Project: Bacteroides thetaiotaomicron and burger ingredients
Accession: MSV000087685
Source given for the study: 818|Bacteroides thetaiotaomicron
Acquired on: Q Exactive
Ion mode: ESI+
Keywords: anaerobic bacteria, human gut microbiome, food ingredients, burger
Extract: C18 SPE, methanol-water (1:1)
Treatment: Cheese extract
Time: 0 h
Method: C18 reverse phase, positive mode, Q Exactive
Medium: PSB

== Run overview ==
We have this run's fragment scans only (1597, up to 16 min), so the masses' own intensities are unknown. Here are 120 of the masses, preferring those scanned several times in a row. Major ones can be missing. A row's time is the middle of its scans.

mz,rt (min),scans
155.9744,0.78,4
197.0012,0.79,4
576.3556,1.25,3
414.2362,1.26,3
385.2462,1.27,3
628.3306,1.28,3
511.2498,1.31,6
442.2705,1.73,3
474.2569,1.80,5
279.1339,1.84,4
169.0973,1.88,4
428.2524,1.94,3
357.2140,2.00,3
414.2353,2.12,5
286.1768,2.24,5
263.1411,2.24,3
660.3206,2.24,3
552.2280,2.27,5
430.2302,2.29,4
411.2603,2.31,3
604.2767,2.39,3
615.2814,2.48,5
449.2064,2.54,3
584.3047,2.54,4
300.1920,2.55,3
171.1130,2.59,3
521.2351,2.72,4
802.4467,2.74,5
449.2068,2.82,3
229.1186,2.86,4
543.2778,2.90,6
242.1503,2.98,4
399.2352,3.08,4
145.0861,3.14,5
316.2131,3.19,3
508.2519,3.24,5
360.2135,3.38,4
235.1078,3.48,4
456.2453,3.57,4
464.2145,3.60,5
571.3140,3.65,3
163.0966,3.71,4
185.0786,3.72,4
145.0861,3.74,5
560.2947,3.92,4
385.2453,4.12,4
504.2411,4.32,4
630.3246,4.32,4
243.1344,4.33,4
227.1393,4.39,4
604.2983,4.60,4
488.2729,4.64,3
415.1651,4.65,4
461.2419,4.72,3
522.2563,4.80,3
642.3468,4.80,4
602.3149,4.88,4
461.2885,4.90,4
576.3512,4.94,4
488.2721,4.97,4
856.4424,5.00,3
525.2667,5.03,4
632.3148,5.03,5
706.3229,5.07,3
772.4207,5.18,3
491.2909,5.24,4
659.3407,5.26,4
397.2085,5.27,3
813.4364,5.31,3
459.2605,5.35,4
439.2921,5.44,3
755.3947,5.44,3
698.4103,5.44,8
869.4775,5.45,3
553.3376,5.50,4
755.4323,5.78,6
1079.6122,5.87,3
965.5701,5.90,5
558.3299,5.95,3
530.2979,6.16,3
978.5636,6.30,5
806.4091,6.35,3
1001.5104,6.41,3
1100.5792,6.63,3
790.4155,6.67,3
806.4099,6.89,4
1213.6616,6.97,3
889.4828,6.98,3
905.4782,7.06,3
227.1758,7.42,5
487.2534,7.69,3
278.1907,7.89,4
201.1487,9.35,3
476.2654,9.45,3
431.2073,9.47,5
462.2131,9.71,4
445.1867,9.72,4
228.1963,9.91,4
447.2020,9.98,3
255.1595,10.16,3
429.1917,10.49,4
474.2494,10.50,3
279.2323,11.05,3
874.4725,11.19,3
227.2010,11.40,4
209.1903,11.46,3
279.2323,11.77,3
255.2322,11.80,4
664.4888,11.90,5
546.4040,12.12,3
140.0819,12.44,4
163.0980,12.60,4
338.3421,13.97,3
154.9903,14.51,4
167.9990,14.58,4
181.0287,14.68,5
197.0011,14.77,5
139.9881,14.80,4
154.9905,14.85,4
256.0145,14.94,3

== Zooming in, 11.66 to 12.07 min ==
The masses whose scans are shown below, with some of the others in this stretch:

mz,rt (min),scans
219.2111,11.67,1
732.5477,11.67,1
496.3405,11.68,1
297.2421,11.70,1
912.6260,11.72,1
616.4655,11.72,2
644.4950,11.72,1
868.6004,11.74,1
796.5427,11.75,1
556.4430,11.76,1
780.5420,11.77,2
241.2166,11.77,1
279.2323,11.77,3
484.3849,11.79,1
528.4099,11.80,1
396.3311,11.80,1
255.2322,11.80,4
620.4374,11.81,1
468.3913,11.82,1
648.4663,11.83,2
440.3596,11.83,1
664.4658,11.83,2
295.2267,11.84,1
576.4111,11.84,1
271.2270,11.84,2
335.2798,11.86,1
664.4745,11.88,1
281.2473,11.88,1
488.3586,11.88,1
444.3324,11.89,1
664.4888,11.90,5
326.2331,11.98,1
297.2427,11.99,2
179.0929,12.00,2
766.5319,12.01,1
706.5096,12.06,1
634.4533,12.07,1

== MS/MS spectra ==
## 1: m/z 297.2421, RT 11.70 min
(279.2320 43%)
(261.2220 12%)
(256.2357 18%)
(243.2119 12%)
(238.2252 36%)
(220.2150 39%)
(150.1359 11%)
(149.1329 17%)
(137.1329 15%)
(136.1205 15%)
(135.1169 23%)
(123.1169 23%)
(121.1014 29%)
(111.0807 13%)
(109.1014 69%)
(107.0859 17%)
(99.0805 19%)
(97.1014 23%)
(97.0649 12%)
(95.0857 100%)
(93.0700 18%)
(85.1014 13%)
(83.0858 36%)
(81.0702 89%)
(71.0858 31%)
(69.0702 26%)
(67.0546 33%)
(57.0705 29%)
Tentatively the lipid FA 18:1;O2 (C18H34O4, [M+H-H2O]+).
Fragment ions:
- 57.0705 C4H9+
- 67.0546 C5H7+
- 69.0702 C5H9+
- 71.0858 C5H11+
- 81.0702 C6H9+
- 83.0858 C6H11+
- 85.1014 C6H13+
- 93.0700 C7H9+
- 95.0857 C7H11+
- 97.0649 C6H9O+
- 97.1014 C7H13+
- 99.0805 C6H11O+
- 107.0859 C8H11+
- 109.1014 C8H13+
- 111.0807 C7H11O+
- 121.1014 C9H13+
- 123.1169 C9H15+
- 135.1169 C10H15+
- 137.1329 C10H17+
- 149.1329 C11H17+
- 243.2119 C18H27+ loss of 3 H2O
- 261.2220 C18H29O+ loss of 2 H2O
- 279.2320 C18H31O2+ loss of H2O

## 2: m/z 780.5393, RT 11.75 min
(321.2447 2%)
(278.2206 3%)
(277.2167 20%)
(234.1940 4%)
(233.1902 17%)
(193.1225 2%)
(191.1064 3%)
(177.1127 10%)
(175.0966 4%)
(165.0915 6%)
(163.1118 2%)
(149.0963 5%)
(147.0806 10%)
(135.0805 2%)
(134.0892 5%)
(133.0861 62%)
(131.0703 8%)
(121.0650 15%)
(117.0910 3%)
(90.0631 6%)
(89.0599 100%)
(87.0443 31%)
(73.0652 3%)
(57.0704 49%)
By mass alone: 165.0915 C10H13O2+, 149.0963 C10H13O+, 133.0861 C6H13O3+, 131.0703 C6H11O3+, 121.0650 C8H9O+, 89.0599 C4H9O2+, 87.0443 C4H7O2+, 57.0704 C4H9+. Often a marker: 133.0861 (polyethylene glycol unit), 89.0599 (polyethylene glycol unit); isomers are possible.

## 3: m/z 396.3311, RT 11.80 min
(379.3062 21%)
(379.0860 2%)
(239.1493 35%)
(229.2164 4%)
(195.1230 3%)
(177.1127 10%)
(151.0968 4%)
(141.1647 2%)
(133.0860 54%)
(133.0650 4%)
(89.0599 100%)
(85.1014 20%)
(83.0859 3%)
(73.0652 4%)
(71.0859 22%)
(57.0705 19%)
Tentatively 2-[2-[2-[2-(2-decoxyethoxy)ethoxy]ethoxy]ethoxy]ethanol, CCCCCCCCCCOCCOCCOCCOCCOCCO or a related isomer (C20H42O6, [M+NH4]+). Class: Organooxygen compounds.
Fragment ions:
- 57.0705 C4H9+
- 71.0859 C5H11+
- 85.1014 C6H13+
- 89.0599 C4H9O2+
- 133.0860 C6H13O3+
- 177.1127 C8H17O4+
- 239.1493 C10H23O6+
- 379.3062 C20H43O6+ loss of NH3

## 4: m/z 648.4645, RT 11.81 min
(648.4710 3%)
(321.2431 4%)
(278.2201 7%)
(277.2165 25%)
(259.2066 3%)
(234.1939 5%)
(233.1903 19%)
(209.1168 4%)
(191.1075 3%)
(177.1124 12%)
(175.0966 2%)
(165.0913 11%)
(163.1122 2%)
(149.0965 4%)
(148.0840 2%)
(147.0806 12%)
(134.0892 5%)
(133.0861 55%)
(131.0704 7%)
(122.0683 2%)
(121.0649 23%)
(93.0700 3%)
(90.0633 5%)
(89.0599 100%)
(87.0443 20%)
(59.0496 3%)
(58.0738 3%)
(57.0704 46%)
By mass alone: 165.0913 C10H13O2+, 133.0861 C6H13O3+, 131.0704 C6H11O3+, 121.0649 C8H9O+, 89.0599 C4H9O2+, 87.0443 C4H7O2+, 57.0704 C4H9+. Often a marker: 133.0861 (polyethylene glycol unit), 89.0599 (polyethylene glycol unit); isomers are possible.

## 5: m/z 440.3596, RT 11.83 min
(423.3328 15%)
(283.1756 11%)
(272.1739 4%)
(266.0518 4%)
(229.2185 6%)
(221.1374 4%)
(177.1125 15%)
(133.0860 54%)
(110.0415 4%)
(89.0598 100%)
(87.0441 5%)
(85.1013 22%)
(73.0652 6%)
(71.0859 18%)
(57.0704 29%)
Tentatively CCCCCCCCCCOCCOCCOCCOCCOCCOCCO or a related isomer (C22H46O7, [M+NH4]+).
Fragment ions:
- 57.0704 C4H9+
- 71.0859 C5H11+
- 73.0652 C4H9O+
- 85.1013 C6H13+
- 87.0441 C4H7O2+
- 89.0598 C4H9O2+
- 133.0860 C6H13O3+
- 177.1125 C8H17O4+
- 283.1756 C12H27O7+
- 423.3328 C22H47O7+ loss of NH3

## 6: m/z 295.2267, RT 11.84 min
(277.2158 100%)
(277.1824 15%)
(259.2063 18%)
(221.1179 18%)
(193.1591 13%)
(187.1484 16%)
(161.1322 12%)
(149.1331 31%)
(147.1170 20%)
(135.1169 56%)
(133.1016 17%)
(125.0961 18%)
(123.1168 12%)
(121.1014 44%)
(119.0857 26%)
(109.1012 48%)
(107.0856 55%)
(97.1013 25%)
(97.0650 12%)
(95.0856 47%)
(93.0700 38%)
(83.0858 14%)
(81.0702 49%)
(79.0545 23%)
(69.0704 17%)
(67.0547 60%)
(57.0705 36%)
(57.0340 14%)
The ion is C18H31O3+.
Fragment ions:
- 57.0340 C3H5O+
- 57.0705 C4H9+
- 67.0547 C5H7+
- 69.0704 C5H9+
- 79.0545 C6H7+
- 81.0702 C6H9+
- 83.0858 C6H11+
- 93.0700 C7H9+
- 95.0856 C7H11+
- 97.0650 C6H9O+
- 97.1013 C7H13+
- 107.0856 C8H11+
- 109.1012 C8H13+
- 119.0857 C9H11+
- 121.1014 C9H13+
- 123.1168 C9H15+
- 125.0961 C8H13O+
- 133.1016 C10H13+
- 135.1169 C10H15+
- 147.1170 C11H15+
- 149.1331 C11H17+
- 161.1322 C12H17+
- 193.1591 C13H21O+
- 259.2063 C18H27O+ loss of 2 H2O
- 277.2158 C18H29O2+ loss of H2O

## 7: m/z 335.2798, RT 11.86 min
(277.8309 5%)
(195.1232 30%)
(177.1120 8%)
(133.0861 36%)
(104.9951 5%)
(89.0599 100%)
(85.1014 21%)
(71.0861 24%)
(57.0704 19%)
Tentatively 2-[2-[2-(2-decoxyethoxy)ethoxy]ethoxy]ethanol, CCCCCCCCCCOCCOCCOCCOCCO or a related isomer (C18H38O5, [M+H]+).
Fragment ions:
- 57.0704 C4H9+
- 71.0861 C5H11+
- 85.1014 C6H13+
- 195.1232 C8H19O5+

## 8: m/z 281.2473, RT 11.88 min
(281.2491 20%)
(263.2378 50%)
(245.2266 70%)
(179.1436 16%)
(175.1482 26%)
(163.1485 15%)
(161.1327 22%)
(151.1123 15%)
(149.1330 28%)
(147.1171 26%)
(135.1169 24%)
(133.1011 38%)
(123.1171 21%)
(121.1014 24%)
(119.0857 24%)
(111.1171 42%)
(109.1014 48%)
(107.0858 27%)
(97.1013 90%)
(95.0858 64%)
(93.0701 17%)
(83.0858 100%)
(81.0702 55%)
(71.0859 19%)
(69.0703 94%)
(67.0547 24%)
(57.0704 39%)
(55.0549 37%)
The ion is C18H33O2+.
Fragment ions:
- 55.0549 C4H7+
- 57.0704 C4H9+
- 67.0547 C5H7+
- 69.0703 C5H9+
- 71.0859 C5H11+
- 81.0702 C6H9+
- 83.0858 C6H11+
- 93.0701 C7H9+
- 95.0858 C7H11+
- 97.1013 C7H13+
- 107.0858 C8H11+
- 109.1014 C8H13+
- 111.1171 C8H15+
- 119.0857 C9H11+
- 121.1014 C9H13+
- 123.1171 C9H15+
- 133.1011 C10H13+
- 135.1169 C10H15+
- 147.1171 C11H15+
- 149.1330 C11H17+
- 151.1123 C10H15O+
- 163.1485 C12H19+
- 179.1436 C12H19O+
- 245.2266 C18H29+ loss of 2 H2O
- 263.2378 C18H31O+ loss of H2O
- 281.2491 C18H33O2+ (precursor)

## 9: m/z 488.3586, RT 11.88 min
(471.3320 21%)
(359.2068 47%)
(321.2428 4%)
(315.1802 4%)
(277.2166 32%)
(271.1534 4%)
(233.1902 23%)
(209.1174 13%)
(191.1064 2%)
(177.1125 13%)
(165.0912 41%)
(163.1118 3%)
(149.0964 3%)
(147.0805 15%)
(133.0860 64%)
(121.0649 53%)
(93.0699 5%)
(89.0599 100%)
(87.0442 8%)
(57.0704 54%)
Likely CC(C)(C)CC(C)(C)c1ccc(OCCOCCOCCOCCOCCOCCO)cc1 (C26H46O7, [M+NH4]+).
Fragment ions:
- 57.0704 C4H9+ from *C(C)(C)C
- 87.0442 C4H7O2+
- 93.0699 C7H9+
- 121.0649 C8H9O+
- 147.0805 C10H11O+
- 165.0912 C10H13O2+
- 209.1174 C12H17O3+
- 233.1902 C16H25O+ from *CCOc1ccc(C(C)(C)CC(C)(C)C)cc1
- 271.1534 C14H23O5+
- 359.2068 C18H31O7+ from *c1ccc(OCCOCCOCCOCCOCCOCCO)cc1
- 471.3320 C26H47O7+ loss of NH3
Structure candidates for C26H46O7 [M+NH4]+, most likely first:
- 0.78 CC(C)(C)CC(C)(C)c1ccc(OCCOCCOCCOCCOCCOCCO)cc1
- 0.22 none of these

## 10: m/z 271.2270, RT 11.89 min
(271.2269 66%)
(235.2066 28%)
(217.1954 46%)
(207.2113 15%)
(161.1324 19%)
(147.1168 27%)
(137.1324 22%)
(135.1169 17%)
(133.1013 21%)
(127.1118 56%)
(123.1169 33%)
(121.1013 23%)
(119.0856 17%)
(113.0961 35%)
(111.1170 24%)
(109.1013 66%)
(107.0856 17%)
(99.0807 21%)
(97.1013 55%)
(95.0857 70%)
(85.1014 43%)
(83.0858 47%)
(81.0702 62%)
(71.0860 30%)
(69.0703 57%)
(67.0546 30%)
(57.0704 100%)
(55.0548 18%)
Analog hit: FA 18:2;O | [M+H]+ | delta -26.0157 | -C2H2. 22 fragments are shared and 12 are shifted. Ion C16H31O3+, neutral C16H30O3. Most simply C2H2 fewer, position undetermined. The formula is firmer than the structure.
Fragment ions:
- 55.0548 C4H7+
- 57.0704 C4H9+
- 67.0546 C5H7+
- 69.0703 C5H9+
- 71.0860 C5H11+
- 81.0702 C6H9+
- 83.0858 C6H11+
- 85.1014 C6H13+
- 95.0857 C7H11+
- 97.1013 C7H13+
- 99.0807 C6H11O+
- 107.0856 C8H11+
- 109.1013 C8H13+
- 111.1170 C8H15+
- 113.0961 C7H13O+
- 119.0856 C9H11+
- 121.1013 C9H13+
- 123.1169 C9H15+
- 127.1118 C8H15O+
- 133.1013 C10H13+
- 135.1169 C10H15+
- 137.1324 C10H17+
- 147.1168 C11H15+
- 217.1954 C16H25+ loss of 3 H2O
- 235.2066 C16H27O+ loss of 2 H2O
- 271.2269 C16H31O3+ (precursor)

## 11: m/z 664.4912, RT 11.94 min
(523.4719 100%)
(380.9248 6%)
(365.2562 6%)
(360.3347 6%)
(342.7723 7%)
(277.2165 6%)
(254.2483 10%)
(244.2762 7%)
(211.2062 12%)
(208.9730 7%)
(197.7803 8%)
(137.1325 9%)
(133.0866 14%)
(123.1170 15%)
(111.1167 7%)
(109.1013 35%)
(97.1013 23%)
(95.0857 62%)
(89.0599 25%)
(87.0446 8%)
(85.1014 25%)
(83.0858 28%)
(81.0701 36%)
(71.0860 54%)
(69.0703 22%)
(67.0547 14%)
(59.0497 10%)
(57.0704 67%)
phosphatidylethanolamine; PE 30:0; C35H70NO8P; [M+H]+.
Fragment ions:
- 57.0704 C4H9+
- 59.0497 C3H7O+
- 67.0547 C5H7+
- 69.0703 C5H9+
- 71.0860 C5H11+
- 81.0701 C6H9+
- 83.0858 C6H11+
- 85.1014 C6H13+
- 87.0446 C4H7O2+
- 95.0857 C7H11+
- 97.1013 C7H13+
- 109.1013 C8H13+
- 111.1167 C8H15+
- 123.1170 C9H15+
- 137.1325 C10H17+
- 211.2062 C14H27O+
- 254.2483 C16H32NO+
- 277.2165 C18H29O2+
- 523.4719 C33H63O4+

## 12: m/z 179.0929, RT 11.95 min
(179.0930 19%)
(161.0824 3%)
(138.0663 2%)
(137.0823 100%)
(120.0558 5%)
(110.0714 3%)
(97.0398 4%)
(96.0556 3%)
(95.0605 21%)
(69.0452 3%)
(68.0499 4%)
The ion is C8H11N4O+.
Fragment ions:
- 95.0605 C5H7N2+ loss of C3H4N2O
- 120.0558 C6H6N3+ loss of C2H5NO
- 137.0823 C6H9N4+ loss of C2H2O
- 179.0930 C8H11N4O+ (precursor)

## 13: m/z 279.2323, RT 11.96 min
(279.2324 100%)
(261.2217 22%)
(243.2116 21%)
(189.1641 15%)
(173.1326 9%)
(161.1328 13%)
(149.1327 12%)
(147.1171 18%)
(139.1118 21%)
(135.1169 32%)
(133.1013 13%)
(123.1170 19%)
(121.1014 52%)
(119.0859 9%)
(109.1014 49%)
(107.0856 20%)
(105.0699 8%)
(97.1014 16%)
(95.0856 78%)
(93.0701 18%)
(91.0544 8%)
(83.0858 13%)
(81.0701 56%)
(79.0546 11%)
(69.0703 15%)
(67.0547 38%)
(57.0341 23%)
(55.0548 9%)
This mass peaks at the same time as that of scan 1, and together they fit one molecule, C18H34O4, as [M+H-H2O]+ there and [M+H-2H2O]+ here. That would make the ion C18H31O2+.
Fragment ions:
- 55.0548 C4H7+
- 57.0341 C3H5O+
- 67.0547 C5H7+
- 69.0703 C5H9+
- 79.0546 C6H7+
- 81.0701 C6H9+
- 83.0858 C6H11+
- 91.0544 C7H7+
- 93.0701 C7H9+
- 95.0856 C7H11+
- 97.1014 C7H13+
- 105.0699 C8H9+
- 107.0856 C8H11+
- 109.1014 C8H13+
- 119.0859 C9H11+
- 121.1014 C9H13+
- 123.1170 C9H15+
- 133.1013 C10H13+
- 135.1169 C10H15+
- 139.1118 C9H15O+
- 147.1171 C11H15+
- 149.1327 C11H17+
- 161.1328 C12H17+
- 189.1641 C14H21+ loss of C4H10O2
- 243.2116 C18H27+ loss of 2 H2O
- 261.2217 C18H29O+ loss of H2O
- 279.2324 C18H31O2+ (precursor)

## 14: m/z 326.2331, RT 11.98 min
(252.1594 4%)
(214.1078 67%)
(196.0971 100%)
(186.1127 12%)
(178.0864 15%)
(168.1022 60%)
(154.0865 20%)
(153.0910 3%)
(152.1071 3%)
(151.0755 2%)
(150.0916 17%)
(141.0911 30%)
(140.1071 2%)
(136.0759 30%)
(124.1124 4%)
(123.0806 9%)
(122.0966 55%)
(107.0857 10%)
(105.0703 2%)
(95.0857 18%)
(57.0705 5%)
The ion is C18H32NO4+.
Fragment ions:
- 57.0705 C4H9+
- 95.0857 C7H11+
- 107.0857 C8H11+
- 122.0966 C8H12N+
- 123.0806 C8H11O+
- 136.0759 C8H10NO+
- 141.0911 C8H13O2+
- 150.0916 C9H12NO+
- 154.0865 C8H12NO2+
- 168.1022 C9H14NO2+
- 178.0864 C10H12NO2+
- 186.1127 C9H16NO3+
- 196.0971 C10H14NO3+
- 214.1078 C10H16NO4+
- 252.1594 C14H22NO3+ loss of C4H10O

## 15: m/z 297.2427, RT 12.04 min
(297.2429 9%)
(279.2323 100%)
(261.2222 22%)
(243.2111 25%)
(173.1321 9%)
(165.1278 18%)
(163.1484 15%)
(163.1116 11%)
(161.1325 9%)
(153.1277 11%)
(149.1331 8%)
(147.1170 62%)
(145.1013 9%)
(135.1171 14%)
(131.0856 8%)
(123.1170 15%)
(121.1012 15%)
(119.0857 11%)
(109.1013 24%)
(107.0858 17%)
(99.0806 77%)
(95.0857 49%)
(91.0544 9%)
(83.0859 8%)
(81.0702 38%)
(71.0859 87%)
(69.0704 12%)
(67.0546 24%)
The ion is C18H33O3+.
Fragment ions:
- 67.0546 C5H7+
- 69.0704 C5H9+
- 71.0859 C5H11+
- 81.0702 C6H9+
- 83.0859 C6H11+
- 91.0544 C7H7+
- 95.0857 C7H11+
- 99.0806 C6H11O+
- 107.0858 C8H11+
- 109.1013 C8H13+
- 119.0857 C9H11+
- 121.1012 C9H13+
- 123.1170 C9H15+
- 131.0856 C10H11+
- 135.1171 C10H15+
- 145.1013 C11H13+
- 147.1170 C11H15+
- 149.1331 C11H17+
- 153.1277 C10H17O+
- 161.1325 C12H17+
- 163.1116 C11H15O+
- 163.1484 C12H19+
- 165.1278 C11H17O+
- 243.2111 C18H27+ loss of 3 H2O
- 261.2222 C18H29O+ loss of 2 H2O
- 279.2323 C18H31O2+ loss of H2O
- 297.2429 C18H33O3+ (precursor)

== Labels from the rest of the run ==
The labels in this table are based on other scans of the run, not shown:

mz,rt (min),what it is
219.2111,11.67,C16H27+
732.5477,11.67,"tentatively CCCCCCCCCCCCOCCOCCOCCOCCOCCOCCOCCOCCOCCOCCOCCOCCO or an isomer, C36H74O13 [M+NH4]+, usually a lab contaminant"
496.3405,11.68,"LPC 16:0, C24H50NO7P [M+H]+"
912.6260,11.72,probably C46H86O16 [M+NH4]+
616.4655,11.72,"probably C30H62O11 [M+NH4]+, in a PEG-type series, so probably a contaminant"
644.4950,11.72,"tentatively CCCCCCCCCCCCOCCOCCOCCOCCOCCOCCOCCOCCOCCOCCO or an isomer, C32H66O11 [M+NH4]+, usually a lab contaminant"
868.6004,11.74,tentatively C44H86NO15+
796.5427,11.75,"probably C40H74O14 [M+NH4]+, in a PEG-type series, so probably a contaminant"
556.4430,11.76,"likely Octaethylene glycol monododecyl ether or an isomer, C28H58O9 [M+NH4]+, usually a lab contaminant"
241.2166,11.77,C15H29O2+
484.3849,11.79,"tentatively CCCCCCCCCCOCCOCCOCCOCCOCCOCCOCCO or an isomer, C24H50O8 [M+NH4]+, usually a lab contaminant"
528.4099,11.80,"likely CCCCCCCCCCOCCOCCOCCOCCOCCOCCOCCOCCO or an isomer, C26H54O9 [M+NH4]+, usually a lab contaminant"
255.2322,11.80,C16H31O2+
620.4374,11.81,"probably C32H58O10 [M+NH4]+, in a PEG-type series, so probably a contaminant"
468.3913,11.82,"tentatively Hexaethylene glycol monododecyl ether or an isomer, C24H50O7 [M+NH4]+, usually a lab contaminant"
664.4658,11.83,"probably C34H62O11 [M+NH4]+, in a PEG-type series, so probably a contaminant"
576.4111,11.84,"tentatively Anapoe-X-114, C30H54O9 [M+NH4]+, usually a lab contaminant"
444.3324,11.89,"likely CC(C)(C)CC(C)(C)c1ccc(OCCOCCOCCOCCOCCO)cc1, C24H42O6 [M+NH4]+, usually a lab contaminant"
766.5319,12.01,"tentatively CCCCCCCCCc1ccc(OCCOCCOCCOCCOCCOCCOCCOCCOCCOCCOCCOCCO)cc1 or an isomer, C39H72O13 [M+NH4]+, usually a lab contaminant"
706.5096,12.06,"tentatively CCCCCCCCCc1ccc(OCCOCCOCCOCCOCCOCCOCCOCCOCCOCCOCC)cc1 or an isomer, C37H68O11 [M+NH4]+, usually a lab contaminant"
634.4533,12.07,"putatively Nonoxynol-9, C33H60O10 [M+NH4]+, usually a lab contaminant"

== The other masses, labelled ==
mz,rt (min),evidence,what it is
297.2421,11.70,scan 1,"tentatively FA 18:1;O2, C18H34O4 [M+H-H2O]+"
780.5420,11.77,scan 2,unknown
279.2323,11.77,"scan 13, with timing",probably [M+H-2H2O]+ of the molecule that gives 297.2421 (tentatively FA 18:1;O2)
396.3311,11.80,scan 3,"tentatively 2-[2-[2-[2-(2-decoxyethoxy)ethoxy]ethoxy]ethoxy]ethanol or an isomer, C20H42O6 [M+NH4]+, usually a lab contaminant"
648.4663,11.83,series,"likely an ethoxylated polymer, one of a series with steps of C2H4O"
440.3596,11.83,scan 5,"tentatively CCCCCCCCCCOCCOCCOCCOCCOCCOCCO or an isomer, C22H46O7 [M+NH4]+, usually a lab contaminant"
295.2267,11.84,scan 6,C18H31O3+
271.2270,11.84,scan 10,probably C16H30O3 [M+H]+
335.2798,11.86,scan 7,"tentatively 2-[2-[2-(2-decoxyethoxy)ethoxy]ethoxy]ethanol or an isomer, C18H38O5 [M+H]+, usually a lab contaminant"
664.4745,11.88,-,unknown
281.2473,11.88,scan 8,C18H33O2+
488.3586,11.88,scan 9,"likely CC(C)(C)CC(C)(C)c1ccc(OCCOCCOCCOCCOCCOCCO)cc1, C26H46O7 [M+NH4]+, usually a lab contaminant"
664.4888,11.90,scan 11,"PE 30:0, C35H70NO8P [M+H]+"
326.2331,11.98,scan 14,C18H32NO4+
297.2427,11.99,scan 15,C18H33O3+
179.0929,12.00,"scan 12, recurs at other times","C8H11N4O+ (perhaps background, or a peak's tail)"

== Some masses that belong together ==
- At 11.70 min, 2 masses probably come from one molecule, tentatively FA 18:1;O2 (C18H34O4): 297.2421 [M+H-H2O]+ and 279.2323 [M+H-2H2O]+.